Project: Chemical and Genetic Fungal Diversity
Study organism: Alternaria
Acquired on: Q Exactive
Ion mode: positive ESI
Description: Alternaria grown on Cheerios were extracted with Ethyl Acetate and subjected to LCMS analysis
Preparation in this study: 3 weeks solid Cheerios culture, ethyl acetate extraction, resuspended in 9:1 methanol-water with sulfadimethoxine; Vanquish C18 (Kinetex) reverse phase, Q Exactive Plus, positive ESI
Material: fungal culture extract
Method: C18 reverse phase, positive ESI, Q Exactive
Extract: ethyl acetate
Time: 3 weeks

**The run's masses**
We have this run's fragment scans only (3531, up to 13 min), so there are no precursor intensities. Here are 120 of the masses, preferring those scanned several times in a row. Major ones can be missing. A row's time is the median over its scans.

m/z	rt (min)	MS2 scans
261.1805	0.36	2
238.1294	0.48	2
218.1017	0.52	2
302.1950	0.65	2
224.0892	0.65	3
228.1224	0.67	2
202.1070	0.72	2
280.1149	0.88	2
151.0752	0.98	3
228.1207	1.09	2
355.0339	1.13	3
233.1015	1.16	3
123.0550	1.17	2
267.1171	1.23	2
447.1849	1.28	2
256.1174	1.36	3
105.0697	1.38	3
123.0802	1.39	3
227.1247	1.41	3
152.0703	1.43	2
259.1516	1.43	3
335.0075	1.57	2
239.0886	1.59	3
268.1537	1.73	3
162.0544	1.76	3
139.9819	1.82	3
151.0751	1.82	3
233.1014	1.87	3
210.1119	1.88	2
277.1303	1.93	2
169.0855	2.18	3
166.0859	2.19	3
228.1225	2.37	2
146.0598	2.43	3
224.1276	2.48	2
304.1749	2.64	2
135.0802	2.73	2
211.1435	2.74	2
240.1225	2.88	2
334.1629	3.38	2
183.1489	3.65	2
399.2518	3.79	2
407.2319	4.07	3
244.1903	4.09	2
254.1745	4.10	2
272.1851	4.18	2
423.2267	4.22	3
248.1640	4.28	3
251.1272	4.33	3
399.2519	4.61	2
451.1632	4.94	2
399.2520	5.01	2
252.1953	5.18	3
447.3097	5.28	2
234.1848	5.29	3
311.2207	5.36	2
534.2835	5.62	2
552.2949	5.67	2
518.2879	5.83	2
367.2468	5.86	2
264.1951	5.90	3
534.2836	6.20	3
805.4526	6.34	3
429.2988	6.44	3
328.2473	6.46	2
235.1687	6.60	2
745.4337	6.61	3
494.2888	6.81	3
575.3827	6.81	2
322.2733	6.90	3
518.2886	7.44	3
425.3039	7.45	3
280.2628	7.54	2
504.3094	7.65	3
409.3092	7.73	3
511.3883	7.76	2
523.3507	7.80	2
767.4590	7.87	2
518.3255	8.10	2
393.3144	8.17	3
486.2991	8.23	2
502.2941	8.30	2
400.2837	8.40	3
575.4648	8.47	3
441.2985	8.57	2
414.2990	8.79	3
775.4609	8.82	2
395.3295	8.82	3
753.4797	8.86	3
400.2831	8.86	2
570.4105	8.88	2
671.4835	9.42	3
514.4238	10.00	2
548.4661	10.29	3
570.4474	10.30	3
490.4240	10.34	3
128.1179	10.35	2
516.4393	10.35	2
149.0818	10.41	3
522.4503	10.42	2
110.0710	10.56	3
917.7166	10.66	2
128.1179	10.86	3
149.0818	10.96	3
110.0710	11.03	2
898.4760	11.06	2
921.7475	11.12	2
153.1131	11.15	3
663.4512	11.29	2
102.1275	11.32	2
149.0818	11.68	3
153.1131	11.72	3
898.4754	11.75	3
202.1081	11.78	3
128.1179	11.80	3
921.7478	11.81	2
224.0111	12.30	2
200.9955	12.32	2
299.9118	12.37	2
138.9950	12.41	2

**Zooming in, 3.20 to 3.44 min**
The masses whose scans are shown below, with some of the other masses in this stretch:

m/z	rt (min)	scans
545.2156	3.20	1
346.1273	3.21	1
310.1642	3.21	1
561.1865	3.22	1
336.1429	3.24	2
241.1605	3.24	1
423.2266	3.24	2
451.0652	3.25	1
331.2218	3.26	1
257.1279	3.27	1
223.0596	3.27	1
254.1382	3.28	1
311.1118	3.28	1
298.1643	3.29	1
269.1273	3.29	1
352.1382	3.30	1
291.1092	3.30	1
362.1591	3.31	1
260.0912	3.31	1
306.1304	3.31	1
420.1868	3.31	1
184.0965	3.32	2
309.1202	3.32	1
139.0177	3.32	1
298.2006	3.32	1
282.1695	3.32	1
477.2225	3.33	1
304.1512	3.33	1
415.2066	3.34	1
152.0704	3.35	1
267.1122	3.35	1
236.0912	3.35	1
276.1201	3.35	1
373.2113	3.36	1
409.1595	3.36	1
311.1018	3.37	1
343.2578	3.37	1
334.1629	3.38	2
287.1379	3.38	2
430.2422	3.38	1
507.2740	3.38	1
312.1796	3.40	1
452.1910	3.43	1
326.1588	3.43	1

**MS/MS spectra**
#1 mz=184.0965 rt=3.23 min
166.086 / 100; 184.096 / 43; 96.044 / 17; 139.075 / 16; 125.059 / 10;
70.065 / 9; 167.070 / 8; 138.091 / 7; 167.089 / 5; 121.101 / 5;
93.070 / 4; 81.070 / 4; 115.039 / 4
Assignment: The ion is C9H14NO3+. (p = 1.00).
Annotated peaks:
- m/z 70.065 C4H8N+
- m/z 81.070 C6H9+
- m/z 93.070 C7H9+ loss of C2H5NO3
- m/z 96.044 C5H6NO+ loss of C4H8O2
- m/z 115.039 C5H7O3+ loss of C4H7N
- m/z 125.059 C7H9O2+ loss of C2H5NO
- m/z 138.091 C8H12NO+ loss of CH2O2
- m/z 139.075 C8H11O2+ loss of CH3NO
- m/z 166.086 C9H12NO2+ loss of H2O
- m/z 167.070 C9H11O3+ loss of NH3
- m/z 184.096 C9H14NO3+ (precursor)

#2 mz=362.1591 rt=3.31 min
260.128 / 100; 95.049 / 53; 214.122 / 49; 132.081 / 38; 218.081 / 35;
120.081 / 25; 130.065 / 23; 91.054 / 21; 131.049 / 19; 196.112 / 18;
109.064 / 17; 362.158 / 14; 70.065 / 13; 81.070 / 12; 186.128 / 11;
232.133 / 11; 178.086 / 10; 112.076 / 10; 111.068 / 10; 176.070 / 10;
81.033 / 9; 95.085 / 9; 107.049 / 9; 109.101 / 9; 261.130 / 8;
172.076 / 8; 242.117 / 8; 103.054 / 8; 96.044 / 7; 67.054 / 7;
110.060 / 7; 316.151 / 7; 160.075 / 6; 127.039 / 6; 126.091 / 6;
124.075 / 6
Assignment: The ion is C19H24NO6+. (p = 0.96).
Annotated peaks:
- m/z 67.054 C5H7+
- m/z 70.065 C4H8N+
- m/z 81.033 C5H5O+
- m/z 81.070 C6H9+
- m/z 91.054 C7H7+
- m/z 95.049 C6H7O+
- m/z 95.085 C7H11+
- m/z 96.044 C5H6NO+
- m/z 103.054 C8H7+
- m/z 107.049 C7H7O+
- m/z 109.064 C7H9O+
- m/z 109.101 C8H13+
- m/z 110.060 C6H8NO+
- m/z 112.076 C6H10NO+
- m/z 120.081 C8H10N+
- m/z 124.075 C7H10NO+
- m/z 126.091 C7H12NO+
- m/z 127.039 C6H7O3+
- m/z 130.065 C9H8N+
- m/z 131.049 C9H7O+
- m/z 132.081 C9H10N+
- m/z 160.075 C10H10NO+
- m/z 172.076 C11H10NO+
- m/z 176.070 C10H10NO2+
- m/z 178.086 C10H12NO2+
- m/z 186.128 C13H16N+
- m/z 196.112 C14H14N+
- m/z 214.122 C14H16NO+
- m/z 218.081 C12H12NO3+
- m/z 232.133 C14H18NO2+
- m/z 242.117 C15H16NO2+
- m/z 260.128 C15H18NO3+
- m/z 362.158 C19H24NO6+ (precursor)

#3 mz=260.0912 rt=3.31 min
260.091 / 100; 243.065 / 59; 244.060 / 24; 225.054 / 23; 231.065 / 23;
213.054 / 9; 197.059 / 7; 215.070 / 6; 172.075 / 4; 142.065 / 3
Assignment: The ion is C14H14NO4+. (p = 1.00).
Annotated peaks:
- m/z 172.075 C11H10NO+ loss of C3H4O3
- m/z 197.059 C13H9O2+ loss of CH5NO2
- m/z 213.054 C13H9O3+ loss of CH5NO
- m/z 215.070 C13H11O3+ loss of CH3NO
- m/z 225.054 C14H9O3+ loss of H2O + NH3
- m/z 231.065 C13H11O4+ loss of CH3N
- m/z 243.065 C14H11O4+ loss of NH3
- m/z 244.060 C13H10NO4+ loss of CH4
- m/z 260.091 C14H14NO4+ (precursor)

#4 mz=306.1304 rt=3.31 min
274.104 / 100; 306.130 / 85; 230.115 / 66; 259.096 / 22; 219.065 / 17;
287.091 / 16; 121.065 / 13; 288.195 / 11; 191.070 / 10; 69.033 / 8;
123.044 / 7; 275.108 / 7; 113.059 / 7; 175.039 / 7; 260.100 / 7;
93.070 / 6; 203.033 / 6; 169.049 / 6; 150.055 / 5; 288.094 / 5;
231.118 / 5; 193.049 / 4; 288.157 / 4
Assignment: C14H21NNaO5+; most likely C14H21NO5 as [M+Na]+. No structure assigned. (p = 0.97).
Annotated peaks:
- m/z 69.033 C4H5O+
- m/z 93.070 C7H9+
- m/z 113.059 C6H9O2+
- m/z 121.065 C8H9O+
- m/z 123.044 C7H7O2+
- m/z 150.055 C8H8NO2+
- m/z 169.049 C8H9O4+
- m/z 191.070 C11H11O3+
- m/z 193.049 C10H9O4+
- m/z 219.065 C12H11O4+
- m/z 230.115 C12H17NNaO2+ loss of C2H4O3
- m/z 274.104 C13H17NNaO4+ loss of CH4O
- m/z 306.130 C14H21NNaO5+ (precursor)
Possible structures for C14H21NO5 [M+Na]+ (probability):
- COC(CC(O)=C1C(=O)NC(=C(C)C)C1=O)CC(C)O (in silico) (19%)
- Lecanicilliumin E, COC1CC(C2(O)C(=O)NC(=C(C)C)C2=O)CC(C)O1 (4%)
- other (77%)

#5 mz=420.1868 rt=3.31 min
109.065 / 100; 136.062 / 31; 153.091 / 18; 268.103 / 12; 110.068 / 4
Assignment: Tentative formulas, best first: C19H26N5O6+, score 0.51. Top candidate: [M+H]+ of C19H25N5O6. If C19H26N5O6+: assigned ions: 268.103 C10H14N5O4+, 153.091 C9H13O2+, 136.062 C5H6N5+, 109.065 C7H9O+. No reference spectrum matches.

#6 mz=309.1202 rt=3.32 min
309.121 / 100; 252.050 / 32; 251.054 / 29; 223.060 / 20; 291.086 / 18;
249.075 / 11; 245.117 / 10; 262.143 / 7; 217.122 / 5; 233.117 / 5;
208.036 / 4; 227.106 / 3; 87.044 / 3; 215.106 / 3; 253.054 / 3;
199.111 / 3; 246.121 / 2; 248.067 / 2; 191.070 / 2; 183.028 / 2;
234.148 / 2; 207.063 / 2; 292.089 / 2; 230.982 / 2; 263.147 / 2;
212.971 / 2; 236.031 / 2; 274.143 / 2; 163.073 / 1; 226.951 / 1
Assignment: Best ion formula, uncertain: C16H18N2NaO3+. (p = 0.57).
Annotated peaks:
- m/z 87.044 C4H7O2+
- m/z 163.073 C8H12NaO2+
- m/z 191.070 C11H11O3+
- m/z 199.111 C14H15O+
- m/z 208.036 C11H7NNaO2+
- m/z 215.106 C14H15O2+ loss of C2H3N2NaO
- m/z 217.122 C14H17O2+ loss of C2HN2NaO
- m/z 223.060 C12H10NNaO2+•
- m/z 227.106 C15H15O2+ loss of CH3N2NaO
- m/z 233.117 C14H17O3+ loss of C2HN2Na
- m/z 236.031 C12H7NNaO3+ loss of C4H11N
- m/z 245.117 C15H17O3+ loss of CHN2Na
- m/z 248.067 C14H11NNaO2+ loss of C2H7NO
- m/z 249.075 C14H12NNaO2+•
- m/z 251.054 C13H10NNaO3+•
- m/z 252.050 C12H9N2NaO3+•
- m/z 309.121 C16H18N2NaO3+ (precursor)

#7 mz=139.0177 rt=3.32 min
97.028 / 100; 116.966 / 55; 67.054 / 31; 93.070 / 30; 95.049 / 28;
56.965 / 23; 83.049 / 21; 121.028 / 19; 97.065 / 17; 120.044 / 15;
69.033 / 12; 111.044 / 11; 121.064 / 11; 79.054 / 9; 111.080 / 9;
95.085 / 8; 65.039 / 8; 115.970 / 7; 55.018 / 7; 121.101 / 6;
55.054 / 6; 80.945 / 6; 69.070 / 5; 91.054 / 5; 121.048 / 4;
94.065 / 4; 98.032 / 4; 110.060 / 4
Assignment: Fragments with one fitting formula: 65.039 C5H5+, 55.054 C4H7+. Formula: undetermined. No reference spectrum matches.

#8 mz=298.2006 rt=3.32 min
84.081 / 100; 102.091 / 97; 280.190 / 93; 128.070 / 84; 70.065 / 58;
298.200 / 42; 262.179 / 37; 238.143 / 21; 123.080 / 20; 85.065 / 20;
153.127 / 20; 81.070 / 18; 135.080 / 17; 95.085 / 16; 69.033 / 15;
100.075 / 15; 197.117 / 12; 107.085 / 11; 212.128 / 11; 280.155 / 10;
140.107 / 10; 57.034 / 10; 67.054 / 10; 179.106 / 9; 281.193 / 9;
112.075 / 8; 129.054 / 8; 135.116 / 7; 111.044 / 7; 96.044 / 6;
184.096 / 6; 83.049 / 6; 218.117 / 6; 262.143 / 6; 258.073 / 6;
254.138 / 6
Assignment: The ion is C16H28NO4+. (p = 1.00).
Annotated peaks:
- m/z 57.034 C3H5O+
- m/z 67.054 C5H7+
- m/z 69.033 C4H5O+
- m/z 70.065 C4H8N+
- m/z 81.070 C6H9+
- m/z 83.049 C5H7O+
- m/z 84.081 C5H10N+
- m/z 85.065 C5H9O+
- m/z 95.085 C7H11+
- m/z 96.044 C5H6NO+
- m/z 100.075 C5H10NO+
- m/z 102.091 C5H12NO+
- m/z 107.085 C8H11+
- m/z 111.044 C6H7O2+
- m/z 112.075 C6H10NO+
- m/z 123.080 C8H11O+
- m/z 128.070 C6H10NO2+
- m/z 129.054 C6H9O3+
- m/z 135.080 C9H11O+
- m/z 135.116 C10H15+
- m/z 140.107 C8H14NO+
- m/z 153.127 C10H17O+
- m/z 179.106 C11H15O2+
- m/z 184.096 C9H14NO3+
- m/z 197.117 C11H17O3+
- m/z 212.128 C11H18NO3+ loss of C5H10O
- m/z 218.117 C13H16NO2+
- m/z 238.143 C13H20NO3+ loss of C3H8O
- m/z 254.138 C13H20NO4+ loss of C3H8
- m/z 262.179 C16H24NO2+ loss of 2 H2O
- m/z 280.190 C16H26NO3+ loss of H2O
- m/z 298.200 C16H28NO4+ (precursor)

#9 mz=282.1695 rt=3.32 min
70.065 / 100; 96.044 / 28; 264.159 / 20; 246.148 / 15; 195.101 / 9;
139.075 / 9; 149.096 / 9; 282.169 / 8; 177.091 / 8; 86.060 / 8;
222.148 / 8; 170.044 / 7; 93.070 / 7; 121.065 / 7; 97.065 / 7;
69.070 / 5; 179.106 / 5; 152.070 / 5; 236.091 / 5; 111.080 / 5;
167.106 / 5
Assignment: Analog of *N1C=CCC1 with * = one 11:1;O3 acyl chain; mass difference -2.0157, -H2. Ion C15H24NO4+, neutral C15H23NO4. The formula is firmer than the structure.
Annotated peaks:
- m/z 69.070 C5H9+
- m/z 70.065 C4H8N+
- m/z 86.060 C4H8NO+
- m/z 93.070 C7H9+
- m/z 96.044 C5H6NO+
- m/z 97.065 C6H9O+
- m/z 121.065 C8H9O+
- m/z 139.075 C8H11O2+
- m/z 152.070 C8H10NO2+
- m/z 177.091 C11H13O2+
- m/z 179.106 C11H15O2+
- m/z 195.101 C11H15O3+ loss of C4H9NO
- m/z 222.148 C13H20NO2+ loss of C2H4O2
- m/z 246.148 C15H20NO2+ loss of 2 H2O
- m/z 264.159 C15H22NO3+ loss of H2O
- m/z 282.169 C15H24NO4+ (precursor)

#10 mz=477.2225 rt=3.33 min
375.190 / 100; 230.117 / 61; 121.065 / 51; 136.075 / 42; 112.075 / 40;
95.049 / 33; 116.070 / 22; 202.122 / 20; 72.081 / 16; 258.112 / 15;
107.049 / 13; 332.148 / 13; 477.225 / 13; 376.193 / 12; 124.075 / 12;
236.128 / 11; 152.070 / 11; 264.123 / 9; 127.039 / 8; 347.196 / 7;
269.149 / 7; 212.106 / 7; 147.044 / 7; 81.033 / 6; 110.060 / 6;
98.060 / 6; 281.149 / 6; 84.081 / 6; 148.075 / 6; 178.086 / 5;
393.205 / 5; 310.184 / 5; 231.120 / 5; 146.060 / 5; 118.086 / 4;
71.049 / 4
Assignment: Fragments with one fitting formula: 152.070 C8H10NO2+, 136.075 C8H10NO+, 127.039 C6H7O3+, 124.075 C7H10NO+, 121.065 C8H9O+, 116.070 C5H10NO2+, 112.075 C6H10NO+, 110.060 C6H8NO+, 107.049 C7H7O+, 98.060 C5H8NO+, 95.049 C6H7O+, 84.081 C5H10N+, 81.033 C5H5O+, 72.081 C4H10N+. Often a marker: 136.075 (tyrosine immonium); isomers are possible. Tentative formulas, best first: C24H33N2O8+, score 0.21. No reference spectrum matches.

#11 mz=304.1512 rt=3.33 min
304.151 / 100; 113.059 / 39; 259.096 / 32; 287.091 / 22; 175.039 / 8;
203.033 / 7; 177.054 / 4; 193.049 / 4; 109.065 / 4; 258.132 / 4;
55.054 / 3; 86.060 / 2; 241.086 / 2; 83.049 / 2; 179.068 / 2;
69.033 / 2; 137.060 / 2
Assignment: Best ion formula, uncertain: C15H23NNaO4+. This ion alone may not settle the call.

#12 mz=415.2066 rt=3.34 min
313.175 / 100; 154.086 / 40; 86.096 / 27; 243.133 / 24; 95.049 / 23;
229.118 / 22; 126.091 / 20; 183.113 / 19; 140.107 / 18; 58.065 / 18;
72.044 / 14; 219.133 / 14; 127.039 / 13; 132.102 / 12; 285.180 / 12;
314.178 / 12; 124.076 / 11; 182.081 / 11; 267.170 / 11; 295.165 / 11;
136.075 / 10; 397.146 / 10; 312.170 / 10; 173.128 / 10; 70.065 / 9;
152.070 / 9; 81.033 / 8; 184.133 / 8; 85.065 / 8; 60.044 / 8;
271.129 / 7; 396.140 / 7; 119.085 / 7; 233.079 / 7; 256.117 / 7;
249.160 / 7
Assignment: C19H31N2O8+; most likely C19H30N2O8 as [M+H]+. No structure assigned. (p = 0.76).
Annotated peaks:
- m/z 58.065 C3H8N+
- m/z 60.044 C2H6NO+
- m/z 70.065 C4H8N+
- m/z 72.044 C3H6NO+
- m/z 81.033 C5H5O+
- m/z 85.065 C5H9O+
- m/z 86.096 C5H12N+
- m/z 95.049 C6H7O+
- m/z 119.085 C9H11+
- m/z 124.076 C7H10NO+
- m/z 126.091 C7H12NO+
- m/z 127.039 C6H7O3+
- m/z 132.102 C6H14NO2+
- m/z 136.075 C8H10NO+
- m/z 140.107 C8H14NO+
- m/z 152.070 C8H10NO2+
- m/z 154.086 C8H12NO2+
- m/z 173.128 C8H17N2O2+
- m/z 182.081 C9H12NO3+
- m/z 183.113 C9H15N2O2+
- m/z 184.133 C10H18NO2+
- m/z 219.133 C9H19N2O4+
- m/z 229.118 C10H17N2O4+
- m/z 243.133 C11H19N2O4+
- m/z 249.160 C14H21N2O2+
- m/z 256.117 C12H18NO5+
- m/z 267.170 C14H23N2O3+
- m/z 285.180 C14H25N2O4+
- m/z 295.165 C15H23N2O4+
- m/z 313.175 C15H25N2O5+

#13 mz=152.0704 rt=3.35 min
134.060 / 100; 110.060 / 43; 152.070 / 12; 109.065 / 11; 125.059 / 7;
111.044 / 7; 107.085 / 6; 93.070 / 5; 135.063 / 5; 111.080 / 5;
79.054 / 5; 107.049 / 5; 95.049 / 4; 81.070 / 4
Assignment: C8H10NO2+; most likely C8H9NO2 as [M+H]+. No structure assigned. (p = 0.89).
Annotated peaks:
- m/z 79.054 C6H7+ loss of C2H3NO2
- m/z 81.070 C6H9+ loss of C2HNO2
- m/z 93.070 C7H9+ loss of CHNO2
- m/z 95.049 C6H7O+ loss of C2H3NO
- m/z 107.049 C7H7O+ loss of CH3NO
- m/z 109.065 C7H9O+ loss of HNCO
- m/z 110.060 C6H8NO+ loss of C2H2O
- m/z 111.044 C6H7O2+ loss of C2H3N
- m/z 125.059 C7H9O2+ loss of HCN
- m/z 134.060 C8H8NO+ loss of H2O
- m/z 152.070 C8H10NO2+ (precursor)
Possible structures for C8H9NO2 [M+H]+ (probability):
- Acetaminophen, CC(=O)Nc1ccc(O)cc1 (27%)
- 2-Acetamidophenol, CC(=O)Nc1ccccc1O (6%)
- other (67%)

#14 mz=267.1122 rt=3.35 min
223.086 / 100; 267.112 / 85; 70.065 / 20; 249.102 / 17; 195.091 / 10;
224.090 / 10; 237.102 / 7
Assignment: The ion is C16H15N2O2+. (p = 1.00).
Annotated peaks:
- m/z 70.065 C4H8N+
- m/z 195.091 C13H11N2+ loss of C3H4O2
- m/z 223.086 C14H11N2O+ loss of C2H4O
- m/z 237.102 C15H13N2O+ loss of CH2O
- m/z 249.102 C16H13N2O+ loss of H2O
- m/z 267.112 C16H15N2O2+ (precursor)

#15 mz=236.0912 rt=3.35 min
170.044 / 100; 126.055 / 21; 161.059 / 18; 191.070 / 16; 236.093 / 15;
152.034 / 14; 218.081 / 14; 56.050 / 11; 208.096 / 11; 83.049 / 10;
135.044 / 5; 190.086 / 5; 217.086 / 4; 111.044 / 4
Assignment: C12H14NO4+; most likely C12H13NO4 as [M+H]+. No structure assigned. (p = 0.82).
Annotated peaks:
- m/z 56.050 C3H6N+
- m/z 83.049 C5H7O+
- m/z 111.044 C6H7O2+
- m/z 126.055 C6H8NO2+
- m/z 135.044 C8H7O2+
- m/z 152.034 C7H6NO3+ loss of C5H8O
- m/z 161.059 C10H9O2+ loss of C2H5NO2
- m/z 170.044 C7H8NO4+ loss of C5H6
- m/z 190.086 C11H12NO2+ loss of CH2O2
- m/z 191.070 C11H11O3+ loss of CH3NO
- m/z 208.096 C11H14NO3+ loss of CO
- m/z 218.081 C12H12NO3+ loss of H2O
- m/z 236.093 C12H14NO4+ (precursor)

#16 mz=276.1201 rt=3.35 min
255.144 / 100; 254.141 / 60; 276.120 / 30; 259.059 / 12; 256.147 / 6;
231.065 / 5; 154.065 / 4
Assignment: Best ion formula, uncertain: C13H19NNaO4+. This scan alone may not settle the call. Some main peaks are unassigned, so the spectrum may be mixed.

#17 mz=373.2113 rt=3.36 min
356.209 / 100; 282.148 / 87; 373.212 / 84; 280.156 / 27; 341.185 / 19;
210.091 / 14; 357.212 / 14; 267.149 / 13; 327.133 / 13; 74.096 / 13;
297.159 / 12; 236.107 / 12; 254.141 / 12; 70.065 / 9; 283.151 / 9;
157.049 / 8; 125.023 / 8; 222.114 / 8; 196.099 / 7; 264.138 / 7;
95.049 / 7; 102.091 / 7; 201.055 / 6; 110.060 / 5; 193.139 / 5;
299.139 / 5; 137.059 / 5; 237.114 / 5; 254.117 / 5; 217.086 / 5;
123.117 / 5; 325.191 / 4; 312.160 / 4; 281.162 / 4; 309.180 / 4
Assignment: Neutral losses: CH4O to 341.185, C3H9NO2 to 282.148. Fragments with one fitting formula: 157.049 C7H9O4+, 125.023 C6H5O3+, 110.060 C6H8NO+, 102.091 C5H12NO+, 95.049 C6H7O+, 74.096 C4H12N+, 70.065 C4H8N+. Tentative formulas, best first: C21H29N2O4+, score 0.49. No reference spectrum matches.

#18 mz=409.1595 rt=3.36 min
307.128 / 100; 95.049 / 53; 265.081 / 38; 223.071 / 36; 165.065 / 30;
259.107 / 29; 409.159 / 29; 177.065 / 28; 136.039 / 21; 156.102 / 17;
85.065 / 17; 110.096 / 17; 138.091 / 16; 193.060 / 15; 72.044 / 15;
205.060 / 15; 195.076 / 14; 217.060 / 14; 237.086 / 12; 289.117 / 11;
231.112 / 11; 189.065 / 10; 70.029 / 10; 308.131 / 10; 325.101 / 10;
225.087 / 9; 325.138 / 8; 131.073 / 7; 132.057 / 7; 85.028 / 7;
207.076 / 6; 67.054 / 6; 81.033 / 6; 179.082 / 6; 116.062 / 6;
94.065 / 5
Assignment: C19H25N2O8+; most likely C19H24N2O8 as [M+H]+. No structure assigned. (p = 0.79).
Annotated peaks:
- m/z 67.054 C5H7+
- m/z 70.029 C3H4NO+
- m/z 72.044 C3H6NO+
- m/z 81.033 C5H5O+
- m/z 85.028 C4H5O2+
- m/z 85.065 C5H9O+
- m/z 94.065 C6H8N+
- m/z 95.049 C6H7O+
- m/z 110.096 C7H12N+
- m/z 136.039 C7H6NO2+
- m/z 138.091 C8H12NO+
- m/z 156.102 C8H14NO2+
- m/z 165.065 C8H9N2O2+
- m/z 177.065 C9H9N2O2+
- m/z 179.082 C9H11N2O2+
- m/z 189.065 C10H9N2O2+
- m/z 193.060 C9H9N2O3+
- m/z 195.076 C9H11N2O3+
- m/z 205.060 C10H9N2O3+
- m/z 207.076 C10H11N2O3+
- m/z 217.060 C11H9N2O3+
- m/z 223.071 C10H11N2O4+
- m/z 225.087 C10H13N2O4+
- m/z 231.112 C13H15N2O2+
- m/z 237.086 C11H13N2O4+
- m/z 259.107 C14H15N2O3+
- m/z 265.081 C12H13N2O5+
- m/z 289.117 C15H17N2O4+
- m/z 307.128 C15H19N2O5+
- m/z 325.101 C14H17N2O7+ loss of C5H8O
- m/z 325.138 C15H21N2O6+ loss of C4H4O2
- m/z 409.159 C19H25N2O8+ (precursor)

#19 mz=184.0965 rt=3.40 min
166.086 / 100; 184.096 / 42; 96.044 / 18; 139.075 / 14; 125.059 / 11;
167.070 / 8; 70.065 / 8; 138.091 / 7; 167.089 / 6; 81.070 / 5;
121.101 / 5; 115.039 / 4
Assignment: C9H14NO3+; most likely C9H13NO3 as [M+H]+. No structure assigned. (p = 0.79).
Annotated peaks:
- m/z 70.065 C4H8N+
- m/z 81.070 C6H9+
- m/z 96.044 C5H6NO+ loss of C4H8O2
- m/z 115.039 C5H7O3+ loss of C4H7N
- m/z 125.059 C7H9O2+ loss of C2H5NO
- m/z 138.091 C8H12NO+ loss of CH2O2
- m/z 139.075 C8H11O2+ loss of CH3NO
- m/z 166.086 C9H12NO2+ loss of H2O
- m/z 167.070 C9H11O3+ loss of NH3
- m/z 184.096 C9H14NO3+ (precursor)
Possible structures for C9H13NO3 [M+H]+ (probability):
- 3-Aipta, CC(=O)C1=C(O)C(C(C)C)NC1=O (16%)
- other (84%)

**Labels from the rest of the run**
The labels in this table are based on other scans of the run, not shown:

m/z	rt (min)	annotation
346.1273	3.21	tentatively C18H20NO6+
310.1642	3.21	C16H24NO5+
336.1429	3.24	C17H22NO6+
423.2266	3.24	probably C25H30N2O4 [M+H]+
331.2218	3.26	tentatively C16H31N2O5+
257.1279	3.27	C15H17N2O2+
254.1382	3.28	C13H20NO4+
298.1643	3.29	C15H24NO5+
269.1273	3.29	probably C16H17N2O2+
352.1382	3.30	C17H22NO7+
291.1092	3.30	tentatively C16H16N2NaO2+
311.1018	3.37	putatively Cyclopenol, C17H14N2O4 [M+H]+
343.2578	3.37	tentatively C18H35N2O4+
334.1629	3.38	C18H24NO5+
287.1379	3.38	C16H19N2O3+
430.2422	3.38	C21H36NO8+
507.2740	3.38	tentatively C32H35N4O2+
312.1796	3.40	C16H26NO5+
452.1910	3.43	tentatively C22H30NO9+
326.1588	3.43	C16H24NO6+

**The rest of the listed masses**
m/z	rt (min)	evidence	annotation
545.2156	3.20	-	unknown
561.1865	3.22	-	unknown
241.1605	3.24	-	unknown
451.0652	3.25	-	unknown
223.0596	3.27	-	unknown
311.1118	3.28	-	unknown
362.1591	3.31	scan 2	C19H24NO6+
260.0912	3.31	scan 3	C14H14NO4+
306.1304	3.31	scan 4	probably C14H21NO5 [M+Na]+
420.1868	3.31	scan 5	unknown
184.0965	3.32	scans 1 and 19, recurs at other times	probably C9H13NO3 [M+H]+ (perhaps background, or a peak's tail)
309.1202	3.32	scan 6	tentatively C16H18N2NaO3+
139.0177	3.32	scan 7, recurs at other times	unknown (perhaps background, or a peak's tail)
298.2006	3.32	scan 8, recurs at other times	C16H28NO4+ (perhaps background, or a peak's tail)
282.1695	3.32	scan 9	C15H24NO4+
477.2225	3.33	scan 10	unknown
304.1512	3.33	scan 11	tentatively C15H23NNaO4+
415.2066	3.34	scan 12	probably C19H30N2O8 [M+H]+
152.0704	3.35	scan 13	probably C8H9NO2 [M+H]+
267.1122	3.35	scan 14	C16H15N2O2+
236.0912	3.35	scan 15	probably C12H13NO4 [M+H]+
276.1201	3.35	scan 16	tentatively C13H19NNaO4+ (the spectrum may be mixed)
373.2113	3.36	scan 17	unknown
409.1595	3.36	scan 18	probably C19H24N2O8 [M+H]+